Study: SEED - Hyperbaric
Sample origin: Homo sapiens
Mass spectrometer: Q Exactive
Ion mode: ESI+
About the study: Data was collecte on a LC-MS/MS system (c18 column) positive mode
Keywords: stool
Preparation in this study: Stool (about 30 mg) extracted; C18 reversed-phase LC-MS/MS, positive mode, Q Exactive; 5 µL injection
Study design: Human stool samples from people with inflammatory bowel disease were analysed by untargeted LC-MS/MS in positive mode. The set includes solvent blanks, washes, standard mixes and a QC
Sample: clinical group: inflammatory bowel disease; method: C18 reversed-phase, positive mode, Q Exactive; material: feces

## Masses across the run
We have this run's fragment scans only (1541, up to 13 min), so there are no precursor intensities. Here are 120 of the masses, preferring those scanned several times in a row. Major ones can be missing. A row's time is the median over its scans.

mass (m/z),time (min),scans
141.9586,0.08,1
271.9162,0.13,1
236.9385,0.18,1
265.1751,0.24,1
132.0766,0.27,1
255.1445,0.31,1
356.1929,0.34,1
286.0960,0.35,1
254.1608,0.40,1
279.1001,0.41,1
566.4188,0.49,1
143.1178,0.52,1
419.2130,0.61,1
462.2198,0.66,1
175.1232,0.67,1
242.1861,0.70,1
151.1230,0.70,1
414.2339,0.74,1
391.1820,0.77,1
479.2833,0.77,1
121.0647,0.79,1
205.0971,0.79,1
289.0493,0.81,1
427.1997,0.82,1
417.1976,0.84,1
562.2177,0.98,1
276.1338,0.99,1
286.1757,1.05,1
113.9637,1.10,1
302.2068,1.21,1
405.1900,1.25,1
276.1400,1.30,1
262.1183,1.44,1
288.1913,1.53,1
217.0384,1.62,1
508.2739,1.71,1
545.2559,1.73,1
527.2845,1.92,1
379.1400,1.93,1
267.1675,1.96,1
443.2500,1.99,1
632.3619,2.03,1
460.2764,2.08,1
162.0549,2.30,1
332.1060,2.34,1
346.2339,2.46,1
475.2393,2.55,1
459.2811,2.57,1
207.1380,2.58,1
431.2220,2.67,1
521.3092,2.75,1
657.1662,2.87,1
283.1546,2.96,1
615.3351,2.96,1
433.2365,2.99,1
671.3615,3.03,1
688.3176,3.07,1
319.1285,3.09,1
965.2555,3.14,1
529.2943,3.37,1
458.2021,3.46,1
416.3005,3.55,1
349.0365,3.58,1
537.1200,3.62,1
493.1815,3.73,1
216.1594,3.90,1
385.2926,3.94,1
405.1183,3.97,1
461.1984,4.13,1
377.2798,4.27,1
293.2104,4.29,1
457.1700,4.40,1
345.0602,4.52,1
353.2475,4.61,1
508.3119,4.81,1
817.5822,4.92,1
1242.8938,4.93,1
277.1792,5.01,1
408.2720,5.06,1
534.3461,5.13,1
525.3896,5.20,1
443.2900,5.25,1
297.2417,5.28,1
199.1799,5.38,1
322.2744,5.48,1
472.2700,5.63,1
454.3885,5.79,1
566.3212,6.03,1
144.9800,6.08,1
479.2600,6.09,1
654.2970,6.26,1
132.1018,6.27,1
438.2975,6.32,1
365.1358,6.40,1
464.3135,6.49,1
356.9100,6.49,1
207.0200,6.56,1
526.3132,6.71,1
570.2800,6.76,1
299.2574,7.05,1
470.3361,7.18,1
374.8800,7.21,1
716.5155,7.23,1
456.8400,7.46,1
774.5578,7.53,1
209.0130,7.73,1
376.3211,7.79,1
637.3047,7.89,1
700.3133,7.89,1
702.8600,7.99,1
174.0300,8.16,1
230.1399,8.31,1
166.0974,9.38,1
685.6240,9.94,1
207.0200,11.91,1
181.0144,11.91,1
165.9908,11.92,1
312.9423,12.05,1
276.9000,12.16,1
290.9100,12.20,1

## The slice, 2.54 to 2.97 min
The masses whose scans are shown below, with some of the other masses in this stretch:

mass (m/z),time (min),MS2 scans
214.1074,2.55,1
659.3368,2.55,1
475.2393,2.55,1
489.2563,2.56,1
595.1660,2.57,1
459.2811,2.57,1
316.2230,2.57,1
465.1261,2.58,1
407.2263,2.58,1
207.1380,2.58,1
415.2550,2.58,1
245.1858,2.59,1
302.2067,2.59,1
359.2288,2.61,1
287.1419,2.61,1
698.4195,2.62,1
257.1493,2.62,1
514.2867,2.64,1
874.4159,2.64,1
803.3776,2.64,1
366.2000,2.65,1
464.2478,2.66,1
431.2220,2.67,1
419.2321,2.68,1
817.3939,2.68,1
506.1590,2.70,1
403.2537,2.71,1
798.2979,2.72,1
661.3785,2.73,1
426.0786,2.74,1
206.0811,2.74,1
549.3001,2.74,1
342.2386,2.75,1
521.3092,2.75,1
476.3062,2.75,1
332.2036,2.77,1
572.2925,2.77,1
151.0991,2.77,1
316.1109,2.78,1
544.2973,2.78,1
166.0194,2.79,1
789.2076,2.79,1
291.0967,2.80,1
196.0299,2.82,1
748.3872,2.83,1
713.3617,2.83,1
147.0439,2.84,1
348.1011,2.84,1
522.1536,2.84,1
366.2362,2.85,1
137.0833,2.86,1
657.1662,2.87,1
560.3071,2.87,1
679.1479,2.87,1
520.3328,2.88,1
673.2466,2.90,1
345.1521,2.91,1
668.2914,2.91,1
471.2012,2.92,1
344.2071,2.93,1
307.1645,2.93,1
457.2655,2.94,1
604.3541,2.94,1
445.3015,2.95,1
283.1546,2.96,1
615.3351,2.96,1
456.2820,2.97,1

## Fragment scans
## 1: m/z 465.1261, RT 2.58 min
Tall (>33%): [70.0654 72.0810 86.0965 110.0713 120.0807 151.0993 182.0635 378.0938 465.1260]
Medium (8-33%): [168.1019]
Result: Small ions: 120.0807 C8H10N+, 110.0713 C5H8N3+, 86.0965 C5H12N+, 72.0810 C4H10N+, 70.0654 C4H8N+. Possible markers: 120.0807 (phenylalanine immonium), 110.0713 (histidine immonium), 86.0965 (leucine or isoleucine immonium). Formula candidates: C20H25N4O5S2+, score 0.36; C28H21N2O3S+, score 0.19. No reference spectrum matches.

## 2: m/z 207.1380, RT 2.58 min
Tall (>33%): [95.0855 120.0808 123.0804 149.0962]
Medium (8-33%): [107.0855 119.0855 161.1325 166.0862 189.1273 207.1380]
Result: Losses from the precursor: H2O to 189.1273, CH2O2 to 161.1325. Small ions: 161.1325 C12H17+, 149.0962 C10H13O+, 123.0804 C8H11O+, 119.0855 C9H11+, 107.0855 C8H11+, 95.0855 C7H11+. No formula scored well. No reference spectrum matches.

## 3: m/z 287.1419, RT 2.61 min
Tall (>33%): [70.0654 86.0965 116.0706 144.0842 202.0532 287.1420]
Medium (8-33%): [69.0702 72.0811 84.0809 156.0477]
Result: Likely formula C13H22N2O3S ([M+H]+, ion C13H23N2O3S+). Class: Carboxylic acids and derivatives.
Ranked candidates for C13H22N2O3S [M+H]+: 0.08 CC(C)(C)C1NC(C(=O)N2CCCC2C(=O)O)CS1 (in silico); 0.07 CC(C)CC1NC(C(=O)N2CCCC2C(=O)O)CS1 (in silico); 0.85 not listed
Annotated peaks: 69.0702 C5H9+; 70.0654 C4H8N+; 72.0811 C4H10N+; 84.0809 C5H10N+; 86.0965 C5H12N+; 116.0706 C5H10NO2+; 144.0842 C7H14NS+; 156.0477 C7H10NOS+; 202.0532 C8H12NO3S+ (loss of C5H11N); 287.1420 C13H23N2O3S+ precursor

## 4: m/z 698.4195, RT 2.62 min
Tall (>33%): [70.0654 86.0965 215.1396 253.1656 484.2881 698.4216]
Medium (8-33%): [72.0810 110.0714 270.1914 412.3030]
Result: Likely formula C31H55N9O9 ([M+H]+, ion C31H56N9O9+). Class: Polypeptides.
Annotated peaks: 70.0654 C4H8N+; 72.0810 C4H10N+; 86.0965 C5H12N+; 110.0714 C5H8N3+; 215.1396 C10H19N2O3+; 484.2881 C21H38N7O6+; 698.4216 C31H56N9O9+ precursor

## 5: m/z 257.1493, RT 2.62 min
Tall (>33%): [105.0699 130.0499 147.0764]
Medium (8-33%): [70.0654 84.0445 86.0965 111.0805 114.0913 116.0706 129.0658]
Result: Likely formula C12H20N2O4 ([M+H]+, ion C12H21N2O4+). Class: Carboxylic acids and derivatives.
Ranked candidates for C12H20N2O4 [M+H]+: 0.18 N(2)-[(2E)-3-methylhex-2-enoyl]-glutamine, CCCC(C)=CC(=O)NC(CCC(N)=O)C(=O)O; 0.09 5-amino-2-(hept-2-enoylamino)-5-oxopentanoic acid, CCCCC=CC(=O)NC(CCC(N)=O)C(=O)O (in silico); 0.73 not listed
Annotated peaks: 70.0654 C4H8N+; 84.0445 C4H6NO+; 86.0965 C5H12N+; 105.0699 C8H9+; 111.0805 C7H11O+; 114.0913 C6H12NO+; 116.0706 C5H10NO2+; 129.0658 C5H9N2O2+; 130.0499 C5H8NO3+; 147.0764 C5H11N2O3+

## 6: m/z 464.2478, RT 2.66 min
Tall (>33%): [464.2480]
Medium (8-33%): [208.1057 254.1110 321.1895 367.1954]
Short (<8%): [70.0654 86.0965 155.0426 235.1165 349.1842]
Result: Likely formula C20H35N5O6 ([M+Na]+, ion C20H35N5NaO6+).
Annotated peaks: 70.0654 C4H8N+; 86.0965 C5H12N+; 155.0426 C4H8N2NaO3+; 208.1057 C8H15N3NaO2+; 235.1165 C9H16N4NaO2+; 254.1110 C9H17N3NaO4+; 321.1895 C14H26N4NaO3+; 349.1842 C15H26N4NaO4+; 367.1954 C15H28N4NaO5+ (loss of C5H7NO); 464.2480 C20H35N5NaO6+ precursor

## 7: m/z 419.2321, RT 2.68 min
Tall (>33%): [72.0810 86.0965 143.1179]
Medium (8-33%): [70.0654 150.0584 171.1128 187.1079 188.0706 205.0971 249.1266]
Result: Likely formula C18H34N4O5S ([M+H]+, ion C18H35N4O5S+).
Ranked candidates for C18H34N4O5S [M+H]+: 0.19 CCC(C)C(NC(=O)CN)C(=O)NC(C(=O)NC(CCSC)C(=O)O)C(C)C (in silico); 0.81 not listed
Annotated peaks: 70.0654 C4H8N+; 72.0810 C4H10N+; 86.0965 C5H12N+; 143.1179 C7H15N2O+; 150.0584 C5H12NO2S+; 171.1128 C8H15N2O2+; 187.1079 C8H15N2O3+; 188.0706 C11H10NO2+; 205.0971 C11H13N2O2+; 249.1266 C10H21N2O3S+

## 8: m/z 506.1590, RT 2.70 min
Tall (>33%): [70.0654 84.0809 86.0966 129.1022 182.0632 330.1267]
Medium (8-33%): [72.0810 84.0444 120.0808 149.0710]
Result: Likely formula C23H27N3O8S ([M+H]+, ion C23H28N3O8S+). A better scan would help confirm this.
Annotated peaks: 70.0654 C4H8N+; 72.0810 C4H10N+; 84.0444 C4H6NO+; 84.0809 C5H10N+; 86.0966 C5H12N+; 120.0808 C8H10N+; 129.1022 C6H13N2O+; 149.0710 C8H9N2O+; 182.0632 C9H12NOS+; 330.1267 C17H20N3O2S+

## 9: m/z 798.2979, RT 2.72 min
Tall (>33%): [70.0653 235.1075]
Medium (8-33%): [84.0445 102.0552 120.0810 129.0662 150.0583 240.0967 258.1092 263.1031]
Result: Small ions: 129.0662 C5H9N2O2+, 120.0810 C8H10N+, 102.0552 C4H8NO2+, 84.0445 C4H6NO+, 70.0653 C4H8N+. Possible markers: 120.0810 (phenylalanine immonium), 84.0445 (glutamate or glutamine fragment), 70.0653 (proline immonium). No formula scored well. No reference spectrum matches.

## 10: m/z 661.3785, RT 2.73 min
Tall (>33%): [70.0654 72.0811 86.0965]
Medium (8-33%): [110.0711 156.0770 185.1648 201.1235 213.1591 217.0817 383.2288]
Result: Small ions: 156.0770 C6H10N3O2+, 110.0711 C5H8N3+, 86.0965 C5H12N+, 72.0811 C4H10N+, 70.0654 C4H8N+. Possible markers: 86.0965 (leucine or isoleucine immonium), 70.0654 (proline immonium). No formula scored well. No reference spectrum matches.

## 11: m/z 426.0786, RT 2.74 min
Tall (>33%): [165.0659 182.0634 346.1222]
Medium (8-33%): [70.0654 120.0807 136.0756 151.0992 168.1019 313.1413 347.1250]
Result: Likely formula C17H19N3O6S2 ([M+H]+, ion C17H20N3O6S2+).
Annotated peaks: 70.0654 C4H8N+; 120.0807 C8H10N+; 136.0756 C8H10NO+; 151.0992 C9H13NO+•; 165.0659 C8H9N2O2+; 168.1019 C9H14NO2+; 182.0634 C9H12NOS+; 313.1413 C17H19N3O3+•; 346.1222 C17H20N3O3S+ (loss of SO3)

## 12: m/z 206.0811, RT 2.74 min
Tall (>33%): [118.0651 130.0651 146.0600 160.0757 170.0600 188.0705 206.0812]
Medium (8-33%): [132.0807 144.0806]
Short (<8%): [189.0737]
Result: Neutral formula C11H11NO3 ([M+H]+); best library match Indolelactic acid, SMILES O=C(O)C(O)Cc1c[nH]c2ccccc12. Belongs to Indoles and derivatives.
Annotated peaks: 118.0651 C8H8N+ (piece *c1c[nH]c2ccccc12); 130.0651 C9H8N+ indolylmethyl (quinolinium); 132.0807 C9H10N+ (piece *Cc1c[nH]c2ccccc12); 144.0806 C10H10N+ (loss of CH2O3); 146.0600 C9H8NO+ (loss of C2H4O2); 160.0757 C10H10NO+ (loss of CH2O2); 170.0600 C11H8NO+ (loss of 2 H2O); 188.0705 C11H10NO2+ (loss of H2O); 206.0812 C11H12NO3+ precursor

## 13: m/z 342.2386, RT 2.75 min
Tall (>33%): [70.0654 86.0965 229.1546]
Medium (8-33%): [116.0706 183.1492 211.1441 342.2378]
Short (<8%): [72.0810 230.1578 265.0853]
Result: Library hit: diprotin A; C17H31N3O4; [M+H]+; CCC(C)C(N)C(=O)N1CCCC1C(=O)NC(C(=O)O)C(C)CC. Regioisomers cannot be ruled out by MS2. Belongs to Carboxylic acids and derivatives.
Annotated peaks: 70.0654 C4H8N+; 72.0810 C4H10N+; 86.0965 C5H12N+; 116.0706 C5H10NO2+; 183.1492 C10H19N2O+; 211.1441 C11H19N2O2+; 229.1546 C11H21N2O3+; 342.2378 C17H32N3O4+ precursor

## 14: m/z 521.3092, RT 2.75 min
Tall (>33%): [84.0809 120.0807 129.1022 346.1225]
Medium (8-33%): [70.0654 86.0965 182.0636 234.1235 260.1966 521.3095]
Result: Small ions: 129.1022 C6H13N2O+, 120.0807 C8H10N+, 86.0965 C5H12N+, 84.0809 C5H10N+, 70.0654 C4H8N+. Possible markers: 120.0807 (phenylalanine immonium), 86.0965 (leucine or isoleucine immonium), 84.0809 (lysine or pipecolate immonium). No formula scored well. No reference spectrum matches.

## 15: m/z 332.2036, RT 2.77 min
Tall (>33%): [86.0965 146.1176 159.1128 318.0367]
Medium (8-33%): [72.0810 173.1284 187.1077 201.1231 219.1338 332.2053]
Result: Small ions: 146.1176 C7H16NO2+, 86.0965 C5H12N+, 72.0810 C4H10N+. Possible markers: 86.0965 (leucine or isoleucine immonium). No formula scored well. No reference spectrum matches.

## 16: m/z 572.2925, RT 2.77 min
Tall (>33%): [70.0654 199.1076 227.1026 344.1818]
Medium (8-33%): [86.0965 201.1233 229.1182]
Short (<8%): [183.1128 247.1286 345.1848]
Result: Likely formula C25H41N5O10 ([M+H]+, ion C25H42N5O10+). Class: Polypeptides.
Annotated peaks: 70.0654 C4H8N+; 86.0965 C5H12N+; 183.1128 C9H15N2O2+; 199.1076 C9H15N2O3+; 201.1233 C9H17N2O3+; 227.1026 C10H15N2O4+; 229.1182 C10H17N2O4+; 247.1286 C10H19N2O5+; 344.1818 C15H26N3O6+

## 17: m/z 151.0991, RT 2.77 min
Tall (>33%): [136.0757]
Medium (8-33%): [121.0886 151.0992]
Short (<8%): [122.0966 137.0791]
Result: Losses from the precursor: CH2O to 121.0886. Small ions: 136.0757 C8H10NO+, 122.0966 C8H12N+. Possible markers: 136.0757 (tyrosine immonium). No formula scored well. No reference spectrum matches.

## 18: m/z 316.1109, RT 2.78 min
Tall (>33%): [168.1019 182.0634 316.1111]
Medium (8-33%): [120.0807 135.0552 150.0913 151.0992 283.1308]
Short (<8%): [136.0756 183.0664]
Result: Likely 5-O-Desmethyl Omeprazole Sulfide, COc1c(C)cnc(CSc2nc3ccc(O)cc3[nH]2)c1C (C16H17N3O2S, [M+H]+). Class: Benzimidazoles.
Ranked candidates for C16H17N3O2S [M+H]+: 0.77 5-O-Desmethyl Omeprazole Sulfide, COc1c(C)cnc(CSc2nc3ccc(O)cc3[nH]2)c1C; 0.23 not listed
Annotated peaks: 120.0807 C8H10N+; 135.0552 C7H7N2O+ (piece *c1nc2ccc(O)cc2[nH]1); 136.0756 C8H10NO+ (piece *c1ncc(C)c(OC)c1C); 150.0913 C9H12NO+ (piece *Cc1ncc(C)c(OC)c1C); 151.0992 C9H13NO+•; 168.1019 C9H14NO2+; 182.0634 C9H12NOS+ (piece *SCc1ncc(C)c(OC)c1C); 283.1308 C16H17N3O2+•; 316.1111 C16H18N3O2S+ precursor

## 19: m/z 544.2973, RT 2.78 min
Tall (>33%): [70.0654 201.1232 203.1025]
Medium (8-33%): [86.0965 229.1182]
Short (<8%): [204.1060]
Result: The ion is C24H42N5O9+. Class: Polypeptides.
Annotated peaks: 70.0654 C4H8N+; 86.0965 C5H12N+; 201.1232 C9H17N2O3+; 203.1025 C8H15N2O4+; 229.1182 C10H17N2O4+

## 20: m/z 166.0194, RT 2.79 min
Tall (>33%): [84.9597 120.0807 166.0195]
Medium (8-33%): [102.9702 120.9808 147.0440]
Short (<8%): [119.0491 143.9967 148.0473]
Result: Reads as inorganic or metal-containing ion.

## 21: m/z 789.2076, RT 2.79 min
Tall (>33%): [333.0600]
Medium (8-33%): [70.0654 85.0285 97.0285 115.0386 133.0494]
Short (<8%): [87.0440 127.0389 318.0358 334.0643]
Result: Small ions: 127.0389 C6H7O3+, 115.0386 C5H7O3+, 97.0285 C5H5O2+, 87.0440 C4H7O2+, 85.0285 C4H5O2+, 70.0654 C4H8N+. No formula scored well. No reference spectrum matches.

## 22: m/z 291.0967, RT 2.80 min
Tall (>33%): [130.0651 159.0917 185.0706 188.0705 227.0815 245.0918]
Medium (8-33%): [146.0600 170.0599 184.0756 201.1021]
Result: [M+H]+ of C14H14N2O5; best candidate, uncertain: Malonyltryptophan, O=C(O)CC(=O)NC(Cc1c[nH]c2ccccc12)C(=O)O. Class: Carboxylic acids and derivatives.
Ranked candidates for C14H14N2O5 [M+H]+: 0.68 Malonyltryptophan, O=C(O)CC(=O)NC(Cc1c[nH]c2ccccc12)C(=O)O; 0.32 not listed
Annotated peaks: 130.0651 C9H8N+; 146.0600 C9H8NO+; 159.0917 C10H11N2+; 170.0599 C11H8NO+; 184.0756 C12H10NO+; 185.0706 C11H9N2O+; 188.0705 C11H10NO2+; 201.1021 C12H13N2O+ (loss of C2H2O4); 227.0815 C13H11N2O2+ (loss of CH2O2 + H2O); 245.0918 C13H13N2O3+ (loss of CH2O2)

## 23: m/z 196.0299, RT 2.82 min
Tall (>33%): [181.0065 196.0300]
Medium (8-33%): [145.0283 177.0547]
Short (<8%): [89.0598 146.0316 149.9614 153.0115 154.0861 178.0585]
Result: No formula scored well. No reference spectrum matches.

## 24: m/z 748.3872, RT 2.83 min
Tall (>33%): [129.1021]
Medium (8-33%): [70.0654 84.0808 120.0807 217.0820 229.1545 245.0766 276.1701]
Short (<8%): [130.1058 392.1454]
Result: The ion is C35H54N7O11+. Class: Polypeptides.
Annotated peaks: 70.0654 C4H8N+; 84.0808 C5H10N+; 120.0807 C8H10N+; 129.1021 C6H13N2O+; 217.0820 C8H13N2O5+; 229.1545 C11H21N2O3+; 245.0766 C9H13N2O6+; 276.1701 C15H22N3O2+

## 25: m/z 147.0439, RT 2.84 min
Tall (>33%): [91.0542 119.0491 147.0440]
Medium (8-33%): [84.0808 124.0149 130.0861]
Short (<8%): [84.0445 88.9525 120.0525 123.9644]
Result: Losses from the precursor: CO to 119.0491. Small ions: 91.0542 C7H7+, 84.0808 C5H10N+. Possible markers: 91.0542 (benzyl or tropylium), 84.0808 (lysine or pipecolate immonium). No formula scored well. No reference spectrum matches.

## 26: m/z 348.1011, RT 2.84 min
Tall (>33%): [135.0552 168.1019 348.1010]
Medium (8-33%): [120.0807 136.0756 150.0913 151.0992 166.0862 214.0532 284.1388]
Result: [M+H]+ of C16H17N3O4S; best candidate, uncertain: COc1c(C)cnc(CS(=O)(=O)c2nc3ccc(O)cc3[nH]2)c1C. Class: Benzimidazoles.
Ranked candidates for C16H17N3O4S [M+H]+: 0.55 COc1c(C)cnc(CS(=O)(=O)c2nc3ccc(O)cc3[nH]2)c1C; 0.45 not listed
Annotated peaks: 120.0807 C8H10N+; 135.0552 C7H7N2O+; 136.0756 C8H10NO+; 150.0913 C9H12NO+; 151.0992 C9H13NO+•; 166.0862 C9H12NO2+; 168.1019 C9H14NO2+; 214.0532 C9H12NO3S+; 284.1388 C16H18N3O2+ (loss of O2S); 348.1010 C16H18N3O4S+ precursor

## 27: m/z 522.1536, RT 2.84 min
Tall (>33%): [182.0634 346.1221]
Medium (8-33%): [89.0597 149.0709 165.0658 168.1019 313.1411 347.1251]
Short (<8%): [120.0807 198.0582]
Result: Likely formula C23H27N3O9S ([M+H]+, ion C23H28N3O9S+). Class: Organooxygen compounds.
Annotated peaks: 89.0597 C4H9O2+; 120.0807 C8H10N+; 149.0709 C8H9N2O+; 165.0658 C8H9N2O2+; 168.1019 C9H14NO2+; 182.0634 C9H12NOS+; 198.0582 C9H12NO2S+; 313.1411 C17H19N3O3+•; 346.1221 C17H20N3O3S+

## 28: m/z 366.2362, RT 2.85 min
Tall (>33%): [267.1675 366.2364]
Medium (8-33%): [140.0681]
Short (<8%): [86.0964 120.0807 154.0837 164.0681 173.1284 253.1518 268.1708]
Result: Likely formula C17H33N3O4 ([M+Na]+, ion C17H33N3NaO4+).
Annotated peaks: 86.0964 C5H12N+; 120.0807 C8H10N+; 140.0681 C5H11NNaO2+; 154.0837 C6H13NNaO2+; 164.0681 C7H11NNaO2+; 173.1284 C8H17N2O2+; 253.1518 C11H22N2NaO3+; 267.1675 C12H24N2NaO3+ (loss of C5H9NO); 366.2364 C17H33N3NaO4+ precursor

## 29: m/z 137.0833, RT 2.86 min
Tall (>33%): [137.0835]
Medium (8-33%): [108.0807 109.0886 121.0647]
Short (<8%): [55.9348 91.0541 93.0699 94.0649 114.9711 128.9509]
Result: Losses from the precursor: CO to 109.0886. Small ions: 121.0647 C8H9O+, 108.0807 C7H10N+, 94.0649 C6H8N+, 93.0699 C7H9+, 91.0541 C7H7+. Possible markers: 91.0541 (benzyl or tropylium). No formula scored well. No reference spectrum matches.

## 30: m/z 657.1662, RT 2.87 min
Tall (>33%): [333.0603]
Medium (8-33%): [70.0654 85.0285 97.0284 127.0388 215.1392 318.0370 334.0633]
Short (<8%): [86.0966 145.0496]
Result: Losses from the precursor: C12H20O10 to 333.0603. Small ions: 145.0496 C6H9O4+, 127.0388 C6H7O3+, 97.0284 C5H5O2+, 86.0966 C5H12N+, 85.0285 C4H5O2+, 70.0654 C4H8N+. No formula scored well. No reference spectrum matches.

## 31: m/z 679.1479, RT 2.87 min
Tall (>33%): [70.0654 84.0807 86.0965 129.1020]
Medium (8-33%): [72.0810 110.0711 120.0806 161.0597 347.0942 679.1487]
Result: Small ions: 129.1020 C6H13N2O+, 120.0806 C8H10N+, 110.0711 C5H8N3+, 86.0965 C5H12N+, 84.0807 C5H10N+, 72.0810 C4H10N+, 70.0654 C4H8N+. Possible markers: 110.0711 (histidine immonium), 86.0965 (leucine or isoleucine immonium), 84.0807 (lysine or pipecolate immonium). No formula scored well. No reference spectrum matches.

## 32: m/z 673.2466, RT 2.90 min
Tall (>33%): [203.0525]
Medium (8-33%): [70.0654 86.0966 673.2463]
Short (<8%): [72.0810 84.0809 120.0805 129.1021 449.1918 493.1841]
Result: Small ions: 129.1021 C6H13N2O+, 86.0966 C5H12N+, 84.0809 C5H10N+, 70.0654 C4H8N+. Possible markers: 70.0654 (proline immonium). No formula scored well. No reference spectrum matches.

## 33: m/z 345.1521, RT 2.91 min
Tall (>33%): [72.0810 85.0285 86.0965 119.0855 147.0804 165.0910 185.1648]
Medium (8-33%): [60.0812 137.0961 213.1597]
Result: Small ions: 137.0961 C9H13O+, 119.0855 C9H11+, 86.0965 C5H12N+, 85.0285 C4H5O2+, 72.0810 C4H10N+, 60.0812 C3H10N+. Possible markers: 86.0965 (leucine or isoleucine immonium), 85.0285 (the acylcarnitine marker). No formula scored well. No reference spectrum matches.

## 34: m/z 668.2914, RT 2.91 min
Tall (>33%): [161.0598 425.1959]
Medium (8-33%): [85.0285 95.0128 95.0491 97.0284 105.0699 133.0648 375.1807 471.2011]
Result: Likely formula C32H42O14 ([M+NH4]+, ion C32H46NO14+).
Ranked candidates for C32H42O14 [M+NH4]+: 0.47 CC1(C)OC2CC(=O)OCC23C1CC(=O)C1(C)C3CCC(C)(C(OC2OC(CO)C(O)C(O)C2O)c2ccoc2)C12OC2C(=O)O; 0.08 Ichangin 4-glucoside, CC(C)(O)C1CC(=O)C2(C)C(CCC3(C)C(c4ccoc4)OC(=O)C4OC432)C12COC(=O)CC2OC1OC(CO)C(O)C(O)C1O; 0.03 CC(C)(OC1OC(CO)C(O)C(O)C1O)C1CC(=O)C2(C)C(CCC3(C)C(c4ccoc4)OC(=O)C4OC432)C12COC(=O)CC2O; 0.42 not listed
Annotated peaks: 85.0285 C4H5O2+; 95.0128 C5H3O2+; 95.0491 C6H7O+; 97.0284 C5H5O2+; 105.0699 C8H9+; 133.0648 C9H9O+; 161.0598 C10H9O2+; 375.1807 C21H27O6+; 425.1959 C25H29O6+; 471.2011 C26H31O8+

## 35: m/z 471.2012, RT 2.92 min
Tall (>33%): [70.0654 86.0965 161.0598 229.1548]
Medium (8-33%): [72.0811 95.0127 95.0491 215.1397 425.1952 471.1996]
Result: Losses from the precursor: CH2O2 to 425.1952. Small ions: 95.0491 C6H7O+, 95.0127 C5H3O2+, 86.0965 C5H12N+, 72.0811 C4H10N+, 70.0654 C4H8N+. Possible markers: 86.0965 (leucine or isoleucine immonium), 70.0654 (proline immonium). No formula scored well. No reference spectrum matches.

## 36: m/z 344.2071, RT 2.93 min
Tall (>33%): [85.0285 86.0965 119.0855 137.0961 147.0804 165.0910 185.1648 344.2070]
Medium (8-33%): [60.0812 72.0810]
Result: Level 3: CAR 10:2;O2 | C17H29NO6 | [M+H]+. Only the carbons, unsaturation and extra oxygens of the chain are known.
Annotated peaks: 60.0812 C3H10N+; 72.0810 C4H10N+; 85.0285 C4H5O2+; 86.0965 C5H12N+; 119.0855 C9H11+; 137.0961 C9H13O+; 147.0804 C10H11O+; 165.0910 C10H13O2+; 344.2070 C17H30NO6+ precursor

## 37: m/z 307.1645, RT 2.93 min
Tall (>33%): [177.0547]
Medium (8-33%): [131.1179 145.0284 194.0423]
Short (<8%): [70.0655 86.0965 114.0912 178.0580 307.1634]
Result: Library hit: N-(4-acetamidobutyl)-3-(4-hydroxy-3-methoxyphenyl)prop-2-enamide; C16H22N2O4; [M+H]+; COc1cc(C=CC(=O)NCCCCNC(C)=O)ccc1O. A positional isomer or stereoisomer could give the same spectrum. Class: Phenylpropanoids and polyketides / Cinnamic acids and derivatives.
Annotated peaks: 114.0912 C6H12NO+ (piece *CCCCNC(C)=O); 131.1179 C6H15N2O+ (piece *NCCCCNC(C)=O); 145.0284 C9H5O2+; 177.0547 C10H9O3+ feruloyl acylium; 307.1634 C16H23N2O4+ precursor

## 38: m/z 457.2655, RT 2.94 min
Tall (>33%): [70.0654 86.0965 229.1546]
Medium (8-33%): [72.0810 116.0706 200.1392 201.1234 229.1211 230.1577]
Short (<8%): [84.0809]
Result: The ion is C21H37N4O7+. Class: Polypeptides.
Annotated peaks: 70.0654 C4H8N+; 72.0810 C4H10N+; 84.0809 C5H10N+; 86.0965 C5H12N+; 116.0706 C5H10NO2+; 200.1392 C9H18N3O2+; 201.1234 C9H17N2O3+; 229.1211 C13H15N3O+•; 229.1546 C11H21N2O3+

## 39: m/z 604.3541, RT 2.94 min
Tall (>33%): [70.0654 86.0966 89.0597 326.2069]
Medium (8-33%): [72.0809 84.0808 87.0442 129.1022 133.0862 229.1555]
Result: Tentative composition C26H54NO14+.
Annotated peaks: 87.0442 C4H7O2+; 89.0597 C4H9O2+; 133.0862 C6H13O3+

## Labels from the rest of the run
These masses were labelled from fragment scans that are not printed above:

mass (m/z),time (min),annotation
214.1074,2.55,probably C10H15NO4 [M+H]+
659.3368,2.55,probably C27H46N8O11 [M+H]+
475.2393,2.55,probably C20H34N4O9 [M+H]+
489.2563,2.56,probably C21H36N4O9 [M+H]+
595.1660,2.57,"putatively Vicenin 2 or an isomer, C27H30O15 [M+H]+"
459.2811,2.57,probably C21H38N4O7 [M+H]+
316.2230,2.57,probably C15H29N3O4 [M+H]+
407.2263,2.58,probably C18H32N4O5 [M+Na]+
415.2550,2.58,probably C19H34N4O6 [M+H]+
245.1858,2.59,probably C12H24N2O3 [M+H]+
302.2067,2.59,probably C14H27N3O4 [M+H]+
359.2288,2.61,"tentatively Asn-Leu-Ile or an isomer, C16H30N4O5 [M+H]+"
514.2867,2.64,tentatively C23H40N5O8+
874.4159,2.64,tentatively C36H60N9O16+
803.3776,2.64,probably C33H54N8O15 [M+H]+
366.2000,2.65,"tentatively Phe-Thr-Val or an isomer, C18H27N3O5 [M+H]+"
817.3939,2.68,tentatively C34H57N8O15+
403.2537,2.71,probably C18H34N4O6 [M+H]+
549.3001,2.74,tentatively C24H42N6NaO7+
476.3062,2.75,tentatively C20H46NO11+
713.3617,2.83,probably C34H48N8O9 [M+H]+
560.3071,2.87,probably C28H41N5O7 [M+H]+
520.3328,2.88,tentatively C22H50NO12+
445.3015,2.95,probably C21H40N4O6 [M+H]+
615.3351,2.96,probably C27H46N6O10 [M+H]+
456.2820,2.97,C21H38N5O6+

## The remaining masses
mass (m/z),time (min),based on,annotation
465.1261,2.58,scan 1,no label
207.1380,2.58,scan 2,no label
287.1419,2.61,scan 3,probably C13H22N2O3S [M+H]+
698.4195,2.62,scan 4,probably C31H55N9O9 [M+H]+
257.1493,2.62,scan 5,probably C12H20N2O4 [M+H]+
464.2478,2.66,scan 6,probably C20H35N5O6 [M+Na]+
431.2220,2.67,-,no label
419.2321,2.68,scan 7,probably C18H34N4O5S [M+H]+
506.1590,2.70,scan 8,probably C23H27N3O8S [M+H]+
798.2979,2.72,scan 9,no label
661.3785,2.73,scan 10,no label
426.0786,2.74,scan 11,probably C17H19N3O6S2 [M+H]+
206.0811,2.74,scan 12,"putatively Indolelactic acid, C11H11NO3 [M+H]+"
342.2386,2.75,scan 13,"putatively diprotin A or an isomer, C17H31N3O4 [M+H]+"
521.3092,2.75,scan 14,no label
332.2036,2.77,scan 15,no label
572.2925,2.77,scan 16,probably C25H41N5O10 [M+H]+
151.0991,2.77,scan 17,no label
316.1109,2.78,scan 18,"likely 5-O-Desmethyl Omeprazole Sulfide, C16H17N3O2S [M+H]+"
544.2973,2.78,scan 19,C24H42N5O9+
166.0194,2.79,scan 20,probably an inorganic or metal-containing ion
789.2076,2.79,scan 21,no label
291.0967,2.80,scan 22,"tentatively Malonyltryptophan, C14H14N2O5 [M+H]+"
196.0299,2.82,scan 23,no label
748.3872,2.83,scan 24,C35H54N7O11+
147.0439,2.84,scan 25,no label
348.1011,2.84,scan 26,"tentatively COc1c(C)cnc(CS(=O)(=O)c2nc3ccc(O)cc3[nH]2)c1C, C16H17N3O4S [M+H]+"
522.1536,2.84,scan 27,probably C23H27N3O9S [M+H]+
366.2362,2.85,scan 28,probably C17H33N3O4 [M+Na]+
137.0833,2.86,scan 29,no label
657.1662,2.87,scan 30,no label
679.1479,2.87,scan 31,no label
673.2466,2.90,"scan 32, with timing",probably [M+Na]+ of the molecule that gives 668.2914 (C32H42O14)
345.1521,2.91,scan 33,no label
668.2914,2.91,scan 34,probably C32H42O14 [M+NH4]+
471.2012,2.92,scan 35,no label
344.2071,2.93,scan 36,"CAR 10:2;O2, C17H29NO6 [M+H]+"
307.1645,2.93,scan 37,"putatively N-(4-acetamidobutyl)-3-(4-hydroxy-3-methoxyphenyl)prop-2-enamide, C16H22N2O4 [M+H]+"
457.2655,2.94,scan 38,C21H37N4O7+
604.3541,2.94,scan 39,tentatively C26H54NO14+
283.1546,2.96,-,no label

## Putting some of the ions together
- At 2.91 min, 2 masses probably come from one molecule, C32H42O14: 668.2914 [M+NH4]+ and 673.2466 [M+Na]+.